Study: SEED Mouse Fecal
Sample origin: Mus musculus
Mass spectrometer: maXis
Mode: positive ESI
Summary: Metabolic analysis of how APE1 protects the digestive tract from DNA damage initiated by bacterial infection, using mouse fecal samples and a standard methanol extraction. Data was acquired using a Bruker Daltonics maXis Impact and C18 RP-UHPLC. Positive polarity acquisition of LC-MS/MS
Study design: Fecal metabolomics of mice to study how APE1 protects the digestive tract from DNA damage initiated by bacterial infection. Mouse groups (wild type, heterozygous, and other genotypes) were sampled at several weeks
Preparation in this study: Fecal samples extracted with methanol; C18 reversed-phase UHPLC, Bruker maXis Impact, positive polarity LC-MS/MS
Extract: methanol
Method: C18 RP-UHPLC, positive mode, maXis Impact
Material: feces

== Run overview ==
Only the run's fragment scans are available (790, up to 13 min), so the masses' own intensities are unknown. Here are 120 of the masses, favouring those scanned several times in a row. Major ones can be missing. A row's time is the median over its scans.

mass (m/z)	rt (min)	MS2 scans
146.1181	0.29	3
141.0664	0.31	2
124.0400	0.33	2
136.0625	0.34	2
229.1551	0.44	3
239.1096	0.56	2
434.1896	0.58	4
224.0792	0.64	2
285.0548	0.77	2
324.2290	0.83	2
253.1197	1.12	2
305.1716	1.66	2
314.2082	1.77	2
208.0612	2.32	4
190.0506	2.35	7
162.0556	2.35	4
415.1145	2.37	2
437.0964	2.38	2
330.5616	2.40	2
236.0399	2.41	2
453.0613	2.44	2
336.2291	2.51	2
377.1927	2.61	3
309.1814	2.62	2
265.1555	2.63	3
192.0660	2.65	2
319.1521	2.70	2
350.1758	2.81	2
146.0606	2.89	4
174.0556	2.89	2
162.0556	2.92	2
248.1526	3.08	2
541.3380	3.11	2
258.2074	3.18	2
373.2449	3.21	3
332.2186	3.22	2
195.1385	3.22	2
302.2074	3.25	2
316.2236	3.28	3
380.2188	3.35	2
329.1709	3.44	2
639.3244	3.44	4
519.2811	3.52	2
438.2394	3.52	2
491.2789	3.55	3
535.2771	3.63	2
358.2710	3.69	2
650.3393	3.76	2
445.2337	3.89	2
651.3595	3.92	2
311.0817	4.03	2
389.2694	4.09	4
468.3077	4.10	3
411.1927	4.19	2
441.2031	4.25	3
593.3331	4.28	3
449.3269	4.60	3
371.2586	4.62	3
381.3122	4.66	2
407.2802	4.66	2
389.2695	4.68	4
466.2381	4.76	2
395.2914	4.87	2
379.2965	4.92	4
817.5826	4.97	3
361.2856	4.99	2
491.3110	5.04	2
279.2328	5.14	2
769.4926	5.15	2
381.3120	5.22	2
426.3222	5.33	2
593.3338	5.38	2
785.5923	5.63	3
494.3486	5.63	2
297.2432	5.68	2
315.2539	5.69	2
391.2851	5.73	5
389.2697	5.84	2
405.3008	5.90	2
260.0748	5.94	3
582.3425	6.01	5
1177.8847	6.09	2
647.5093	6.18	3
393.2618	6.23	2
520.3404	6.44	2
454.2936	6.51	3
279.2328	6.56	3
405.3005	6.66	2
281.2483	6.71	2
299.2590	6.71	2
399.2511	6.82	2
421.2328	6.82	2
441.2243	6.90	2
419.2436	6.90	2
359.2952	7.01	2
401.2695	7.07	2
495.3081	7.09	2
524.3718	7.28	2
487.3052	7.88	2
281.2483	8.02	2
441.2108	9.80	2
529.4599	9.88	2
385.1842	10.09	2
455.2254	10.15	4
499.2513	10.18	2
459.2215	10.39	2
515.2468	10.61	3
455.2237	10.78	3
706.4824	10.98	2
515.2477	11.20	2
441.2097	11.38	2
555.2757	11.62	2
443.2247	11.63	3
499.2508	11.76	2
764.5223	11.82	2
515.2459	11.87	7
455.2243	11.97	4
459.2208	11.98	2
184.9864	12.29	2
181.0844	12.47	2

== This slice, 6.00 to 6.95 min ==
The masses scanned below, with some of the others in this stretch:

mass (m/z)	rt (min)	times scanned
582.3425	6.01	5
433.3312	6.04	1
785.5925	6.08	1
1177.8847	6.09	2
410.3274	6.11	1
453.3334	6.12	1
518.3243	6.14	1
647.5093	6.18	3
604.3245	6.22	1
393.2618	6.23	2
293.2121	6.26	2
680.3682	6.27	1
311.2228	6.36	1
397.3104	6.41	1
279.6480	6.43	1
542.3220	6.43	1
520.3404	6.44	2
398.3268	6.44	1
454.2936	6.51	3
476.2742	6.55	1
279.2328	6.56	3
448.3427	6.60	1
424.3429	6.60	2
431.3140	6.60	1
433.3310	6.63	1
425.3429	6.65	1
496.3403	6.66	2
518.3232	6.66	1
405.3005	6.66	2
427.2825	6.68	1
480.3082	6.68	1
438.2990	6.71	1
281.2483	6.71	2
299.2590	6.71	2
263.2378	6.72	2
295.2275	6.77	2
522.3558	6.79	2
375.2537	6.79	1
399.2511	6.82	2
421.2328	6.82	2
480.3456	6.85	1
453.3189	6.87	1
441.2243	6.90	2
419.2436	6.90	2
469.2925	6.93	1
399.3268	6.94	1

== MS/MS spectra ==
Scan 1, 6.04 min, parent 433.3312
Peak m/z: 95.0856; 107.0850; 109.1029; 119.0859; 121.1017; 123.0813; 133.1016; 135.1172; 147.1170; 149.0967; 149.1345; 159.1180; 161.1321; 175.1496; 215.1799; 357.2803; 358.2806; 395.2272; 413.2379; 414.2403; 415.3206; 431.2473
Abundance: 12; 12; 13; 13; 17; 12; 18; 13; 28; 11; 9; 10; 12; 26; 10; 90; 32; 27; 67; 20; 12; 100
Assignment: Tentative composition C27H45O4+.
Peak formulas, by exact mass:
m/z 95.0856 C7H11+
m/z 107.0850 C8H11+
m/z 119.0859 C9H11+
m/z 121.1017 C9H13+
m/z 123.0813 C8H11O+
m/z 133.1016 C10H13+
m/z 135.1172 C10H15+
m/z 147.1170 C11H15+
m/z 149.0967 C10H13O+
m/z 159.1180 C12H15+
m/z 175.1496 C13H19+
m/z 215.1799 C16H23+
m/z 357.2803 C24H37O2+ loss of C3H8O2
m/z 415.3206 C27H43O3+ loss of H2O
Structure candidates for C27H44O4 [M+H]+, most likely first:
Calcitetrol, C=C1C(=CC=C2CCCC3(C)C2CCC3C(C)CCC(O)C(C)(C)O)CC(O)CC1O, p=0.27
C=C1CCC(O)CC1=CC=C1CCCC2(C)C1CCC2C(C)CCC(O)C(C)(O)CO, p=0.06
other, p=0.67

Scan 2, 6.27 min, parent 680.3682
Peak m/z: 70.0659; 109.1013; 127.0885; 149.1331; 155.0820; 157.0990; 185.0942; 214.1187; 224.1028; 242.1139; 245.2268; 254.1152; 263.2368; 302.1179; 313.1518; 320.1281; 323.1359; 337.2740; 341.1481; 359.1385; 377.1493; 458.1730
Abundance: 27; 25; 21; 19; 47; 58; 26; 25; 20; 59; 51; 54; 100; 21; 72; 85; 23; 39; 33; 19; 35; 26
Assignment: Small ions: 149.1331 C11H17+, 109.1013 C8H13+, 70.0659 C4H8N+. Often a marker: 70.0659 (proline immonium); isomers are possible. Formula: undetermined. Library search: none.

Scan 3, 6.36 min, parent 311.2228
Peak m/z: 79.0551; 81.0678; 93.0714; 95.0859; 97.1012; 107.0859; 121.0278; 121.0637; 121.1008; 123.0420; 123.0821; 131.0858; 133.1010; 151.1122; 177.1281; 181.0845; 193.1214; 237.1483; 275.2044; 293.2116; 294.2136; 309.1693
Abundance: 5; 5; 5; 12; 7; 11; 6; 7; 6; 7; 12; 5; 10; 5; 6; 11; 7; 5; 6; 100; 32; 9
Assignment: Likely formula C18H30O4 ([M+H]+, ion C18H31O4+).
Peak formulas, by exact mass:
m/z 79.0551 C6H7+
m/z 95.0859 C7H11+
m/z 97.1012 C7H13+
m/z 107.0859 C8H11+
m/z 121.1008 C9H13+
m/z 131.0858 C10H11+
m/z 133.1010 C10H13+
m/z 151.1122 C10H15O+
m/z 177.1281 C12H17O+
m/z 237.1483 C14H21O3+ loss of C4H10O
m/z 293.2116 C18H29O3+ loss of H2O

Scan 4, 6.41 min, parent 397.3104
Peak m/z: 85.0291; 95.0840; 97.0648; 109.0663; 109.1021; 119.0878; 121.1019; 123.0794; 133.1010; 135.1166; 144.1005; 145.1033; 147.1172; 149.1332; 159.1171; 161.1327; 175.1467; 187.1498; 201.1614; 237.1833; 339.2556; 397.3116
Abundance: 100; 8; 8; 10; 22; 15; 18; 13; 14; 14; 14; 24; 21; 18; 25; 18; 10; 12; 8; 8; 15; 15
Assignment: Tentative composition C27H41O2+.
Peak formulas, by exact mass:
m/z 85.0291 C4H5O2+
m/z 97.0648 C6H9O+
m/z 109.0663 C7H9O+
m/z 109.1021 C8H13+
m/z 121.1019 C9H13+
m/z 133.1010 C10H13+
m/z 135.1166 C10H15+
m/z 147.1172 C11H15+
m/z 149.1332 C11H17+
m/z 159.1171 C12H15+
m/z 161.1327 C12H17+
m/z 187.1498 C14H19+
m/z 397.3116 C27H41O2+ precursor

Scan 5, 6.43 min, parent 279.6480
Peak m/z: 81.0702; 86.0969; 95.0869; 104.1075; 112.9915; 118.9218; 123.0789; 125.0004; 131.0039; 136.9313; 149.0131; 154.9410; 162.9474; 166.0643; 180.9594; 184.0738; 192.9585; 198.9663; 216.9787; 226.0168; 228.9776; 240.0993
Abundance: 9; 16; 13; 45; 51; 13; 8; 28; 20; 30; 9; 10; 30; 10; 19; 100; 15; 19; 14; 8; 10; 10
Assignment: Formula: undetermined. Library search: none.

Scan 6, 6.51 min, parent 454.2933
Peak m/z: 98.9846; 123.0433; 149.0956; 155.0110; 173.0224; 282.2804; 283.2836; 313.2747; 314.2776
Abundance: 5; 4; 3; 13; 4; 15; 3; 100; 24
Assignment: Level 3: LPE 16:0 | C21H44NO7P | [M+H]+.
Peak formulas, by exact mass:
m/z 98.9846 H4O4P+
m/z 155.0110 C3H8O5P+
m/z 282.2804 C18H36NO+
m/z 313.2747 C19H37O3+

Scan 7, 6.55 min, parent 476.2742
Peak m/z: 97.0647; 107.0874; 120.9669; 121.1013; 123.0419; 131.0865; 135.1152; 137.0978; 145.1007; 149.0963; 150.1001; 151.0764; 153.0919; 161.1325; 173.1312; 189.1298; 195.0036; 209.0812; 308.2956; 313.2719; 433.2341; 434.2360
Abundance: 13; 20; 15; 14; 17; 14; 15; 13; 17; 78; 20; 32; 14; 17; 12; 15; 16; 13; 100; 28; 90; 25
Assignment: Comes out with scan 6, and together they fit one molecule, C21H44NO7P, as [M+H]+ there and [M+Na]+ here. Tentatively the lipid LPE 16:0 (C21H44NO7P, [M+Na]+). This scan alone may not settle the call.
Peak formulas, by exact mass:
m/z 97.0647 C6H9O+
m/z 121.1013 C9H13+
m/z 123.0419 C5H8NaO2+
m/z 131.0865 C10H11+
m/z 149.0963 C10H13O+
m/z 151.0764 C9H11O2+
m/z 153.0919 C9H13O2+
m/z 161.1325 C12H17+
m/z 195.0036 C3H9NaO6P+
m/z 209.0812 C11H13O4+
m/z 433.2341 C19H39NaO7P+ loss of C2H5N

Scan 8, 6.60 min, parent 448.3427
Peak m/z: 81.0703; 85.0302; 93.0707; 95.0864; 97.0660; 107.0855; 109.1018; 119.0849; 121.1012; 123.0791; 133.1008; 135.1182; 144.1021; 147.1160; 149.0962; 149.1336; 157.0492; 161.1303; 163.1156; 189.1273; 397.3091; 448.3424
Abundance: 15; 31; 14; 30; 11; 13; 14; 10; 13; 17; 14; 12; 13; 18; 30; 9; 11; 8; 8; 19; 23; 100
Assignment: Composition C27H46NO4+; not identified further.
Peak formulas, by exact mass:
m/z 81.0703 C6H9+
m/z 93.0707 C7H9+
m/z 95.0864 C7H11+
m/z 97.0660 C6H9O+
m/z 107.0855 C8H11+
m/z 109.1018 C8H13+
m/z 121.1012 C9H13+
m/z 133.1008 C10H13+
m/z 135.1182 C10H15+
m/z 144.1021 C7H14NO2+
m/z 149.0962 C10H13O+
m/z 149.1336 C11H17+
m/z 189.1273 C13H17O+
m/z 448.3424 C27H46NO4+ precursor

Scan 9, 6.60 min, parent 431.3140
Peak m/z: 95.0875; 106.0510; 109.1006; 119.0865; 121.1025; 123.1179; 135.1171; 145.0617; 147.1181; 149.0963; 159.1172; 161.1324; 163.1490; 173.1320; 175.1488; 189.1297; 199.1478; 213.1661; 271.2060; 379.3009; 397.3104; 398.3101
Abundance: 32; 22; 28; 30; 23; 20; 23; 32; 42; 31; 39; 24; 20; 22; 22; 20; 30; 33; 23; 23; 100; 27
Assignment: Likely formula C22H42N2O6 ([M+H]+, ion C22H43N2O6+). Class: Carboxylic acids and derivatives. This scan alone may not settle the call.
Peak formulas, by exact mass:
m/z 106.0510 C3H8NO3+
m/z 119.0865 C9H11+
m/z 121.1025 C9H13+
m/z 123.1179 C9H15+
m/z 135.1171 C10H15+
m/z 145.0617 C5H9N2O3+
m/z 147.1181 C11H15+
m/z 149.0963 C10H13O+
m/z 159.1172 C12H15+
m/z 161.1324 C12H17+
m/z 163.1490 C12H19+
m/z 175.1488 C13H19+
m/z 199.1478 C15H19+
m/z 213.1661 C16H21+
m/z 271.2060 C19H27O+
Structure candidates for C22H42N2O6 [M+H]+, most likely first:
N-3-hydroxy-13-methyl-hexadecanoyl glycyl-serine, CC(C)CCCCCCCCCCCC(O)CC(=O)NCC(=O)NC(CO)C(=O)O, p=0.27
CCCC(C)CCCCCCCCCC(O)CC(=O)NCC(=O)NC(CO)C(=O)O, p=0.04
other, p=0.69

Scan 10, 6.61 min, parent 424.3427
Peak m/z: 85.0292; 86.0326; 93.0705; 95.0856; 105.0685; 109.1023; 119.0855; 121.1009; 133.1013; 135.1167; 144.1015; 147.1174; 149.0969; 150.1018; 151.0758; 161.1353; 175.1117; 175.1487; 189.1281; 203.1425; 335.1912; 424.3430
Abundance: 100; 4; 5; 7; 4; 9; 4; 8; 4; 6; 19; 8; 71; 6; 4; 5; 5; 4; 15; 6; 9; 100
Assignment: Composition C25H46NO4+; not identified further. Class: Fatty Acyls. This scan alone may not settle the call.
Peak formulas, by exact mass:
m/z 85.0292 C4H5O2+
m/z 93.0705 C7H9+
m/z 95.0856 C7H11+
m/z 109.1023 C8H13+
m/z 119.0855 C9H11+
m/z 121.1009 C9H13+
m/z 133.1013 C10H13+
m/z 135.1167 C10H15+
m/z 147.1174 C11H15+
m/z 149.0969 C10H13O+
m/z 151.0758 C9H11O2+
m/z 175.1117 C12H15O+
m/z 175.1487 C13H19+
m/z 189.1281 C13H17O+
m/z 424.3430 C25H46NO4+ precursor

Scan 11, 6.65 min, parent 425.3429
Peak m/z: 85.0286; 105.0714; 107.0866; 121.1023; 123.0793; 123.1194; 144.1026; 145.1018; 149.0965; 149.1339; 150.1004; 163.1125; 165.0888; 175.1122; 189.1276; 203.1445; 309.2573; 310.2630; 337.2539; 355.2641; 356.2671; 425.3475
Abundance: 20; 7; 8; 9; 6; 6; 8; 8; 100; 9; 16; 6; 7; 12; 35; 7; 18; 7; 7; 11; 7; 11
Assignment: Likely formula C29H44O2 ([M+H]+, ion C29H45O2+). This scan alone may not settle the call.
Peak formulas, by exact mass:
m/z 85.0286 C4H5O2+
m/z 105.0714 C8H9+
m/z 107.0866 C8H11+
m/z 121.1023 C9H13+
m/z 145.1018 C11H13+
m/z 149.0965 C10H13O+
m/z 149.1339 C11H17+
m/z 163.1125 C11H15O+
m/z 175.1122 C12H15O+
m/z 189.1276 C13H17O+
m/z 203.1445 C14H19O+
m/z 309.2573 C23H33+
m/z 337.2539 C24H33O+ loss of C5H12O
m/z 355.2641 C24H35O2+ loss of C5H10
m/z 425.3475 C29H45O2+ precursor
Structure candidates for C29H44O2 [M+H]+, most likely first:
alpha-Tocotrienol, CC(C)=CCCC(C)=CCCC(C)=CCCC1(C)CCc2c(C)c(O)c(C)c(C)c2O1, p=0.34
CC(=CCCC(C)=CCCC(C)=CCCC1(C)CCc2c(C)cc(C)c(C)c2O1)CO (in silico), p=0.08
other, p=0.58

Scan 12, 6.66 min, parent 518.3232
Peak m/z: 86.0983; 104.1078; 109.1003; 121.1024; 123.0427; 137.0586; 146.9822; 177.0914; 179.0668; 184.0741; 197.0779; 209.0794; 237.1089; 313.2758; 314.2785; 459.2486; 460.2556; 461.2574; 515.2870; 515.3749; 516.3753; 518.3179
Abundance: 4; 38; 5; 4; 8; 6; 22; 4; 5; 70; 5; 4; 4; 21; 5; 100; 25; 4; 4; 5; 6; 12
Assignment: Likely the lipid LPC 16:0 (C24H50NO7P, [M+Na]+).
Peak formulas, by exact mass:
m/z 104.1078 C5H14NO+
m/z 121.1024 C9H13+
m/z 123.0427 C5H8NaO2+
m/z 137.0586 C6H10NaO2+
m/z 146.9822 C2H5NaO4P+
m/z 313.2758 C19H37O3+
m/z 459.2486 C21H41NaO7P+ loss of C3H9N
m/z 518.3179 C24H50NNaO7P+ precursor

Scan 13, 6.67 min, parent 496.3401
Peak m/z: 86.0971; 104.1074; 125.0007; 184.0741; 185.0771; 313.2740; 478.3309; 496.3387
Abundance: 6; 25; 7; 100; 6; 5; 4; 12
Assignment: Comes out with scan 12, and together they fit one molecule, C24H50NO7P, as [M+Na]+ there and [M+H]+ here. lysophosphatidylcholine; LPC 16:0; C24H50NO7P; [M+H]+. The spectrum gives chain length, not branching or attachment site.
Peak formulas, by exact mass:
m/z 86.0971 C5H12N+
m/z 104.1074 C5H14NO+
m/z 125.0007 C2H6O4P+
m/z 184.0741 C5H15NO4P+
m/z 313.2740 C19H37O3+
m/z 478.3309 C24H49NO6P+ loss of H2O
m/z 496.3387 C24H51NO7P+ precursor

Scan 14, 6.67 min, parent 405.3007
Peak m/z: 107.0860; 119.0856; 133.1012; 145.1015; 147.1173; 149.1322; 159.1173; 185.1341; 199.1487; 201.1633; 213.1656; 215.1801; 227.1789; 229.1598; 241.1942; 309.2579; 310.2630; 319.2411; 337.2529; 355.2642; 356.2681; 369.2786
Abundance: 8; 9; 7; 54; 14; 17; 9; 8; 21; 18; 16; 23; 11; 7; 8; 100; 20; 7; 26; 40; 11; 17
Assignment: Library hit: methyl (3alpha)-3-hydroxy-12-oxocholan-24-oate; C25H40O4; [M+H]+; COC(=O)CCC(C)C1CCC2C3CCC4CC(O)CCC4(C)C3CC(=O)C12C. No standard was run, so an isomer is possible. Class: Lipids and lipid-like molecules > Steroids and steroid derivatives.
Peak formulas, by exact mass:
m/z 107.0860 C8H11+
m/z 119.0856 C9H11+
m/z 133.1012 C10H13+
m/z 145.1015 C11H13+
m/z 147.1173 C11H15+
m/z 149.1322 C11H17+
m/z 159.1173 C12H15+
m/z 185.1341 C14H17+
m/z 199.1487 C15H19+
m/z 213.1656 C16H21+
m/z 215.1801 C16H23+
m/z 229.1598 C16H21O+
m/z 309.2579 C23H33+
m/z 337.2529 C24H33O+
m/z 355.2642 C24H35O2+
m/z 369.2786 C25H37O2+ loss of 2 H2O

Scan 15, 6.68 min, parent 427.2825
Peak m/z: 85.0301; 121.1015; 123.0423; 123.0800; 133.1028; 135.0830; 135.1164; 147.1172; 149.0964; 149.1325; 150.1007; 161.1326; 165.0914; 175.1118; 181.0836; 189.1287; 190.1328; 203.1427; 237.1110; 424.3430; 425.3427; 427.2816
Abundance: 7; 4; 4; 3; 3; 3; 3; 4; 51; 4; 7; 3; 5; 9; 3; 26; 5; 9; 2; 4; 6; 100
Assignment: Appears at about the same time as scan 14, and the two masses fit one molecule, C25H40O4, as [M+H]+ there and [M+Na]+ here. [M+Na]+ of C25H40O4; a weak lead is methyl (3alpha)-3-hydroxy-12-oxocholan-24-oate, COC(=O)CCC(C)C1CCC2C3CCC4CC(O)CCC4(C)C3CC(=O)C12C or something close to it. This ion alone may not settle the call.
Peak formulas, by exact mass:
m/z 121.1015 C9H13+
m/z 123.0423 C5H8NaO2+
m/z 133.1028 C10H13+
m/z 147.1172 C11H15+
m/z 149.0964 C10H13O+
m/z 149.1325 C11H17+
m/z 161.1326 C12H17+
m/z 165.0914 C10H13O2+
m/z 175.1118 C12H15O+
m/z 181.0836 C8H14NaO3+
m/z 189.1287 C13H17O+
m/z 237.1110 C11H18NaO4+
m/z 427.2816 C25H40NaO4+ precursor

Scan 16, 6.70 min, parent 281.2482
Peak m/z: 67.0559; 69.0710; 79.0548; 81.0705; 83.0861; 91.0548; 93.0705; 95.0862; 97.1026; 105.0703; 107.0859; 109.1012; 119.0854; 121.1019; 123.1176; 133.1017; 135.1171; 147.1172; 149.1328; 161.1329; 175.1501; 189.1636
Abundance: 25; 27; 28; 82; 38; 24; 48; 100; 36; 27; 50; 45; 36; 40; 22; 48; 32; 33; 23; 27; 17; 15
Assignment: Tentatively the lipid FA 18:1;O (C18H34O3, [M+H-H2O]+).
Peak formulas, by exact mass:
m/z 69.0710 C5H9+
m/z 79.0548 C6H7+
m/z 81.0705 C6H9+
m/z 83.0861 C6H11+
m/z 91.0548 C7H7+
m/z 93.0705 C7H9+
m/z 95.0862 C7H11+
m/z 97.1026 C7H13+
m/z 105.0703 C8H9+
m/z 107.0859 C8H11+
m/z 109.1012 C8H13+
m/z 119.0854 C9H11+
m/z 121.1019 C9H13+
m/z 123.1176 C9H15+
m/z 133.1017 C10H13+
m/z 135.1171 C10H15+
m/z 147.1172 C11H15+
m/z 149.1328 C11H17+

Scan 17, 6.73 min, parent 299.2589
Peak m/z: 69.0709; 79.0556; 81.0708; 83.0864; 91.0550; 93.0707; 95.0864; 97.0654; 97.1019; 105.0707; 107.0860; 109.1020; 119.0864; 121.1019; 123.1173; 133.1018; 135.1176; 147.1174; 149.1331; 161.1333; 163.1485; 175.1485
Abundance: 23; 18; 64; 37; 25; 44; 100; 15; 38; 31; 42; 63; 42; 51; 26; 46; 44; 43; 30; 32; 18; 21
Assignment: Appears at about the same time as scan 16, and the two masses fit one molecule, C18H34O3, as [M+H-H2O]+ there and [M+H]+ here. Tentatively the lipid FA 18:1;O (C18H34O3, [M+H]+).
Peak formulas, by exact mass:
m/z 69.0709 C5H9+
m/z 79.0556 C6H7+
m/z 81.0708 C6H9+
m/z 83.0864 C6H11+
m/z 91.0550 C7H7+
m/z 93.0707 C7H9+
m/z 95.0864 C7H11+
m/z 97.0654 C6H9O+
m/z 97.1019 C7H13+
m/z 105.0707 C8H9+
m/z 107.0860 C8H11+
m/z 109.1020 C8H13+
m/z 119.0864 C9H11+
m/z 121.1019 C9H13+
m/z 123.1173 C9H15+
m/z 133.1018 C10H13+
m/z 135.1176 C10H15+
m/z 147.1174 C11H15+
m/z 149.1331 C11H17+
m/z 161.1333 C12H17+
m/z 163.1485 C12H19+

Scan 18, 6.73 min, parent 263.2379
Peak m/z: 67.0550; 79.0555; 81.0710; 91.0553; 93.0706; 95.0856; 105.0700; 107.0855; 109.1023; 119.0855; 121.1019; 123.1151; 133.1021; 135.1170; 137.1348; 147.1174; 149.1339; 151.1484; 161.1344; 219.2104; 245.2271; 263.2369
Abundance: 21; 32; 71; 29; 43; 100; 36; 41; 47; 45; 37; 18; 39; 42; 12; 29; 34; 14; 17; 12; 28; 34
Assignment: Comes out with scan 16, and the two masses fit one molecule, C18H34O3, as [M+H-H2O]+ there and [M+H-2H2O]+ here. So this ion is probably C18H31O+.
Peak formulas, by exact mass:
m/z 67.0550 C5H7+
m/z 79.0555 C6H7+
m/z 81.0710 C6H9+
m/z 91.0553 C7H7+
m/z 93.0706 C7H9+
m/z 95.0856 C7H11+
m/z 105.0700 C8H9+
m/z 107.0855 C8H11+
m/z 109.1023 C8H13+
m/z 119.0855 C9H11+
m/z 121.1019 C9H13+
m/z 133.1021 C10H13+
m/z 135.1170 C10H15+
m/z 147.1174 C11H15+
m/z 149.1339 C11H17+
m/z 151.1484 C11H19+
m/z 219.2104 C16H27+ loss of C2H4O
m/z 245.2271 C18H29+ loss of H2O
m/z 263.2369 C18H31O+ precursor

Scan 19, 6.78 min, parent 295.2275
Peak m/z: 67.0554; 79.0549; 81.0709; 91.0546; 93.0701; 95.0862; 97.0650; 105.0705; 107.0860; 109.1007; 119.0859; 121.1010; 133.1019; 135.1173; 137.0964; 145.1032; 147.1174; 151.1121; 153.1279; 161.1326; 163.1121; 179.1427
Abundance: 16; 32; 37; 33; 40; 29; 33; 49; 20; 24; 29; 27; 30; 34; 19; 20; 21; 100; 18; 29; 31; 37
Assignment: Likely formula C18H30O3 ([M+H]+, ion C18H31O3+).
Peak formulas, by exact mass:
m/z 67.0554 C5H7+
m/z 79.0549 C6H7+
m/z 81.0709 C6H9+
m/z 91.0546 C7H7+
m/z 93.0701 C7H9+
m/z 95.0862 C7H11+
m/z 97.0650 C6H9O+
m/z 105.0705 C8H9+
m/z 107.0860 C8H11+
m/z 109.1007 C8H13+
m/z 119.0859 C9H11+
m/z 121.1010 C9H13+
m/z 133.1019 C10H13+
m/z 135.1173 C10H15+
m/z 137.0964 C9H13O+
m/z 147.1174 C11H15+
m/z 151.1121 C10H15O+
m/z 153.1279 C10H17O+
m/z 161.1326 C12H17+
m/z 163.1121 C11H15O+

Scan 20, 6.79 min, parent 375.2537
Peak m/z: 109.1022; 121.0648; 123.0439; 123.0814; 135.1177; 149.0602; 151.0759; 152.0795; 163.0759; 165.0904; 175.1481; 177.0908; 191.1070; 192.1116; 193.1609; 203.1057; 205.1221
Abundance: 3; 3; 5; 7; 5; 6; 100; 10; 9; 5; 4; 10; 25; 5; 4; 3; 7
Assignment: Tentatively CC(=CCCC1(C)CCc2cc(O)c(C)c(C)c2O1)CCCC(C)C(=O)O (C23H34O4, [M+H]+).
Peak formulas, by exact mass:
m/z 123.0439 C7H7O2+
m/z 123.0814 C8H11O+
m/z 135.1177 C10H15+
m/z 149.0602 C9H9O2+
m/z 151.0759 C9H11O2+
m/z 163.0759 C10H11O2+
m/z 175.1481 C13H19+
m/z 177.0908 C11H13O2+
m/z 191.1070 C12H15O2+
m/z 205.1221 C13H17O2+
Structure candidates for C23H34O4 [M+H]+, most likely first:
CC(=CCCC1(C)CCc2cc(O)c(C)c(C)c2O1)CCCC(C)C(=O)O, p=0.58
other, p=0.42

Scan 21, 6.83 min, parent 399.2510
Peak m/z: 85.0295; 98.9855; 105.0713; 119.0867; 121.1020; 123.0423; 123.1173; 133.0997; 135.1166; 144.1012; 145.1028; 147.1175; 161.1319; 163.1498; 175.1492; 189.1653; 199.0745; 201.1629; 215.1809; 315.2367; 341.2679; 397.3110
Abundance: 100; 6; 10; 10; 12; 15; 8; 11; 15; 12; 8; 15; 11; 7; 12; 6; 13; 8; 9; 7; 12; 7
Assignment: Tentatively Tri(butoxyethyl)phosphate, CCCCOCCOP(=O)(OCCOCCCC)OCCOCCCC (C18H39O7P, [M+H]+). This ion alone may not settle the call.
Peak formulas, by exact mass:
m/z 85.0295 C4H5O2+
m/z 98.9855 H4O4P+
m/z 105.0713 C8H9+
m/z 119.0867 C9H11+
m/z 121.1020 C9H13+
m/z 123.1173 C9H15+
m/z 135.1166 C10H15+
m/z 145.1028 C11H13+
m/z 147.1175 C11H15+
m/z 163.1498 C12H19+
m/z 175.1492 C13H19+
m/z 189.1653 C14H21+
m/z 199.0745 C6H16O5P+
m/z 215.1809 C16H23+

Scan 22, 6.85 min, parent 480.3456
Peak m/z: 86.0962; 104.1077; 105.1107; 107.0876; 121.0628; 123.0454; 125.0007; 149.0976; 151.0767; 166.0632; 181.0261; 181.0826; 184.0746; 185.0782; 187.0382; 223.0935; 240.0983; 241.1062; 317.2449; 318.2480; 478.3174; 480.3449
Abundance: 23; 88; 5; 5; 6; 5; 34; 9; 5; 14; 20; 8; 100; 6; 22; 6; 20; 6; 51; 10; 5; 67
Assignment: Likely formula C24H50NO6P ([M+H]+, ion C24H51NO6P+). Class: Glycerophospholipids.
Peak formulas, by exact mass:
m/z 86.0962 C5H12N+
m/z 104.1077 C5H14NO+
m/z 123.0454 C7H7O2+
m/z 125.0007 C2H6O4P+
m/z 149.0976 C10H13O+
m/z 151.0767 C9H11O2+
m/z 166.0632 C5H13NO3P+
m/z 181.0261 C5H10O5P+
m/z 184.0746 C5H15NO4P+
m/z 187.0382 C4H12O6P+
m/z 480.3449 C24H51NO6P+ precursor

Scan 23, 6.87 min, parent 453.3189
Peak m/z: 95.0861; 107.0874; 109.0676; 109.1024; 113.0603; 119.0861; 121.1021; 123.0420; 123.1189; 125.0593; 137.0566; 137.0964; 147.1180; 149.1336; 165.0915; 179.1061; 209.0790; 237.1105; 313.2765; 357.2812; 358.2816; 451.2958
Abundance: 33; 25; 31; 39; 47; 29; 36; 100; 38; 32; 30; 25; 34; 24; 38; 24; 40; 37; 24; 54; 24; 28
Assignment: Tentative composition C24H46NaO6+. This scan alone may not settle the call.
Peak formulas, by exact mass:
m/z 95.0861 C7H11+
m/z 109.1024 C8H13+
m/z 113.0603 C6H9O2+
m/z 119.0861 C9H11+
m/z 121.1021 C9H13+
m/z 123.0420 C5H8NaO2+
m/z 125.0593 C7H9O2+
m/z 137.0964 C9H13O+
m/z 147.1180 C11H15+
m/z 149.1336 C11H17+
m/z 165.0915 C10H13O2+
m/z 179.1061 C9H16NaO2+
m/z 209.0790 C9H14NaO4+
m/z 237.1105 C11H18NaO4+
m/z 313.2765 C19H37O3+
m/z 357.2812 C24H37O2+
Structure candidates for C24H46O6 [M+Na]+, most likely first:
Sorbitan stearate, CCCCCCCCCCCCCCCCCC(=O)OCC(O)C1OCC(O)C1O, p=0.20
other, p=0.80

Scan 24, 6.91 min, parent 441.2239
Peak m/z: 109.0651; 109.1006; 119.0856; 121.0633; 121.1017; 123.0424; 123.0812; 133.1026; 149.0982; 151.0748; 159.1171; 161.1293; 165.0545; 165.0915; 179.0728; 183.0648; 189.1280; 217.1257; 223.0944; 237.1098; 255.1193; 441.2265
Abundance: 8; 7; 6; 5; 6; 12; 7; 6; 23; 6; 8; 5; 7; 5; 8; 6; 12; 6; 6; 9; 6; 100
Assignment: Tentative composition C24H34NaO6+. This scan alone may not settle the call.
Peak formulas, by exact mass:
m/z 109.0651 C7H9O+
m/z 119.0856 C9H11+
m/z 121.0633 C6H10NaO+
m/z 121.1017 C9H13+
m/z 123.0424 C5H8NaO2+
m/z 123.0812 C8H11O+
m/z 133.1026 C10H13+
m/z 159.1171 C12H15+
m/z 165.0545 C9H9O3+
m/z 165.0915 C10H13O2+
m/z 183.0648 C7H12NaO4+
m/z 189.1280 C13H17O+
m/z 223.0944 C10H16NaO4+
m/z 237.1098 C11H18NaO4+
m/z 441.2265 C24H34NaO6+ precursor

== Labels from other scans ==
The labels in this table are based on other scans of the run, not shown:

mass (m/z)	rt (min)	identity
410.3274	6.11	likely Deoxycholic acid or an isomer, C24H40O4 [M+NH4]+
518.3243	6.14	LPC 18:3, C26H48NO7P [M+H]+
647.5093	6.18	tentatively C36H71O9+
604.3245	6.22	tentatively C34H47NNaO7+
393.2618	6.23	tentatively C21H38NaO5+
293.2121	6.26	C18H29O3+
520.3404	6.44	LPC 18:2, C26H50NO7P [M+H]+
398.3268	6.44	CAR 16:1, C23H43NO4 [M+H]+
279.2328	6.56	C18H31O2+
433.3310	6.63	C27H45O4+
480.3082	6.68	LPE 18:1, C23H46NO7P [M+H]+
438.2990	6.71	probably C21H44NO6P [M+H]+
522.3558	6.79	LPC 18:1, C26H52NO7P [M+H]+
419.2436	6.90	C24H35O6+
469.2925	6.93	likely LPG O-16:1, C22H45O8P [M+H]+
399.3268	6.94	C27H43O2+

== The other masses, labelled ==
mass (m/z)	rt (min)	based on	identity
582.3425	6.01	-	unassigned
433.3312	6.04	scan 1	tentatively C27H45O4+
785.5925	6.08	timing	probably [2M+H]+ of the molecule that gives 410.3274 (likely Deoxycholic acid or an isomer)
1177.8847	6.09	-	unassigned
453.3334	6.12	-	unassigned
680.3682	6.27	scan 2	unassigned
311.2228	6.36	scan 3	probably C18H30O4 [M+H]+
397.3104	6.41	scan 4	tentatively C27H41O2+
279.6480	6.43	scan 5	unassigned
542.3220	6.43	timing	probably [M+Na]+ of the molecule that gives 520.3404 (LPC 18:2)
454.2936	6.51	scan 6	LPE 16:0, C21H44NO7P [M+H]+
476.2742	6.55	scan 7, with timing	probably [M+Na]+ of the molecule that gives 454.2936 (LPE 16:0)
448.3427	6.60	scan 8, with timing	C27H46NO4+, though it may just be [M+NH4]+ of the molecule that gives 431.3140 (C22H42N2O6)
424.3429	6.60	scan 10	probably C25H46NO4+
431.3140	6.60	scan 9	probably C22H42N2O6 [M+H]+
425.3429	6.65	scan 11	probably C29H44O2 [M+H]+
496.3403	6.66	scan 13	LPC 16:0, C24H50NO7P [M+H]+
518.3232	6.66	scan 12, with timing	probably [M+Na]+ of the molecule that gives 496.3403 (LPC 16:0)
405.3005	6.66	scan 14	putatively methyl (3alpha)-3-hydroxy-12-oxocholan-24-oate, C25H40O4 [M+H]+
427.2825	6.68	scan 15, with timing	probably [M+Na]+ of the molecule that gives 405.3005 (C25H40O4)
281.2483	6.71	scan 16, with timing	probably [M+H-H2O]+ of the molecule that gives 299.2590 (tentatively FA 18:1;O)
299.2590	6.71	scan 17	tentatively FA 18:1;O, C18H34O3 [M+H]+
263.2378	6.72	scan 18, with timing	probably [M+H-2H2O]+ of the molecule that gives 299.2590 (tentatively FA 18:1;O)
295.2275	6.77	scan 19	probably C18H30O3 [M+H]+
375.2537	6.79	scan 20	tentatively CC(=CCCC1(C)CCc2cc(O)c(C)c(C)c2O1)CCCC(C)C(=O)O, C23H34O4 [M+H]+
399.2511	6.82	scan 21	tentatively Tri(butoxyethyl)phosphate, C18H39O7P [M+H]+, usually a lab contaminant
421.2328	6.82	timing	probably [M+Na]+ of the molecule that gives 399.2511 (tentatively Tri(butoxyethyl)phosphate), usually a lab contaminant
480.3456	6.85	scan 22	probably C24H50NO6P [M+H]+
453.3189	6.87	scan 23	tentatively C24H46NaO6+
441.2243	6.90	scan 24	tentatively C24H34NaO6+

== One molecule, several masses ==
- At 6.11 min, 2 masses probably come from one molecule, likely Deoxycholic acid or an isomer (C24H40O4): 410.3274 [M+NH4]+ and 785.5925 [2M+H]+.
- At 6.44 min, 2 masses probably come from one molecule, LPC 18:2 (C26H50NO7P): 520.3404 [M+H]+ and 542.3220 [M+Na]+.
- At 6.51 min, 2 masses probably come from one molecule, LPE 16:0 (C21H44NO7P): 454.2936 [M+H]+ and 476.2742 [M+Na]+.
- At 6.66 min, 2 masses probably come from one molecule, LPC 16:0 (C24H50NO7P): 496.3403 [M+H]+ and 518.3232 [M+Na]+.
- At 6.66 min, 2 masses probably come from one molecule, putatively methyl (3alpha)-3-hydroxy-12-oxocholan-24-oate (C25H40O4): 405.3005 [M+H]+ and 427.2825 [M+Na]+.
- At 6.71 min, 3 masses probably come from one molecule, tentatively FA 18:1;O (C18H34O3): 299.2590 [M+H]+, 281.2483 [M+H-H2O]+ and 263.2378 [M+H-2H2O]+.
- At 6.82 min, 2 masses probably come from one molecule, tentatively Tri(butoxyethyl)phosphate (C18H39O7P), usually a lab contaminant: 399.2511 [M+H]+ and 421.2328 [M+Na]+.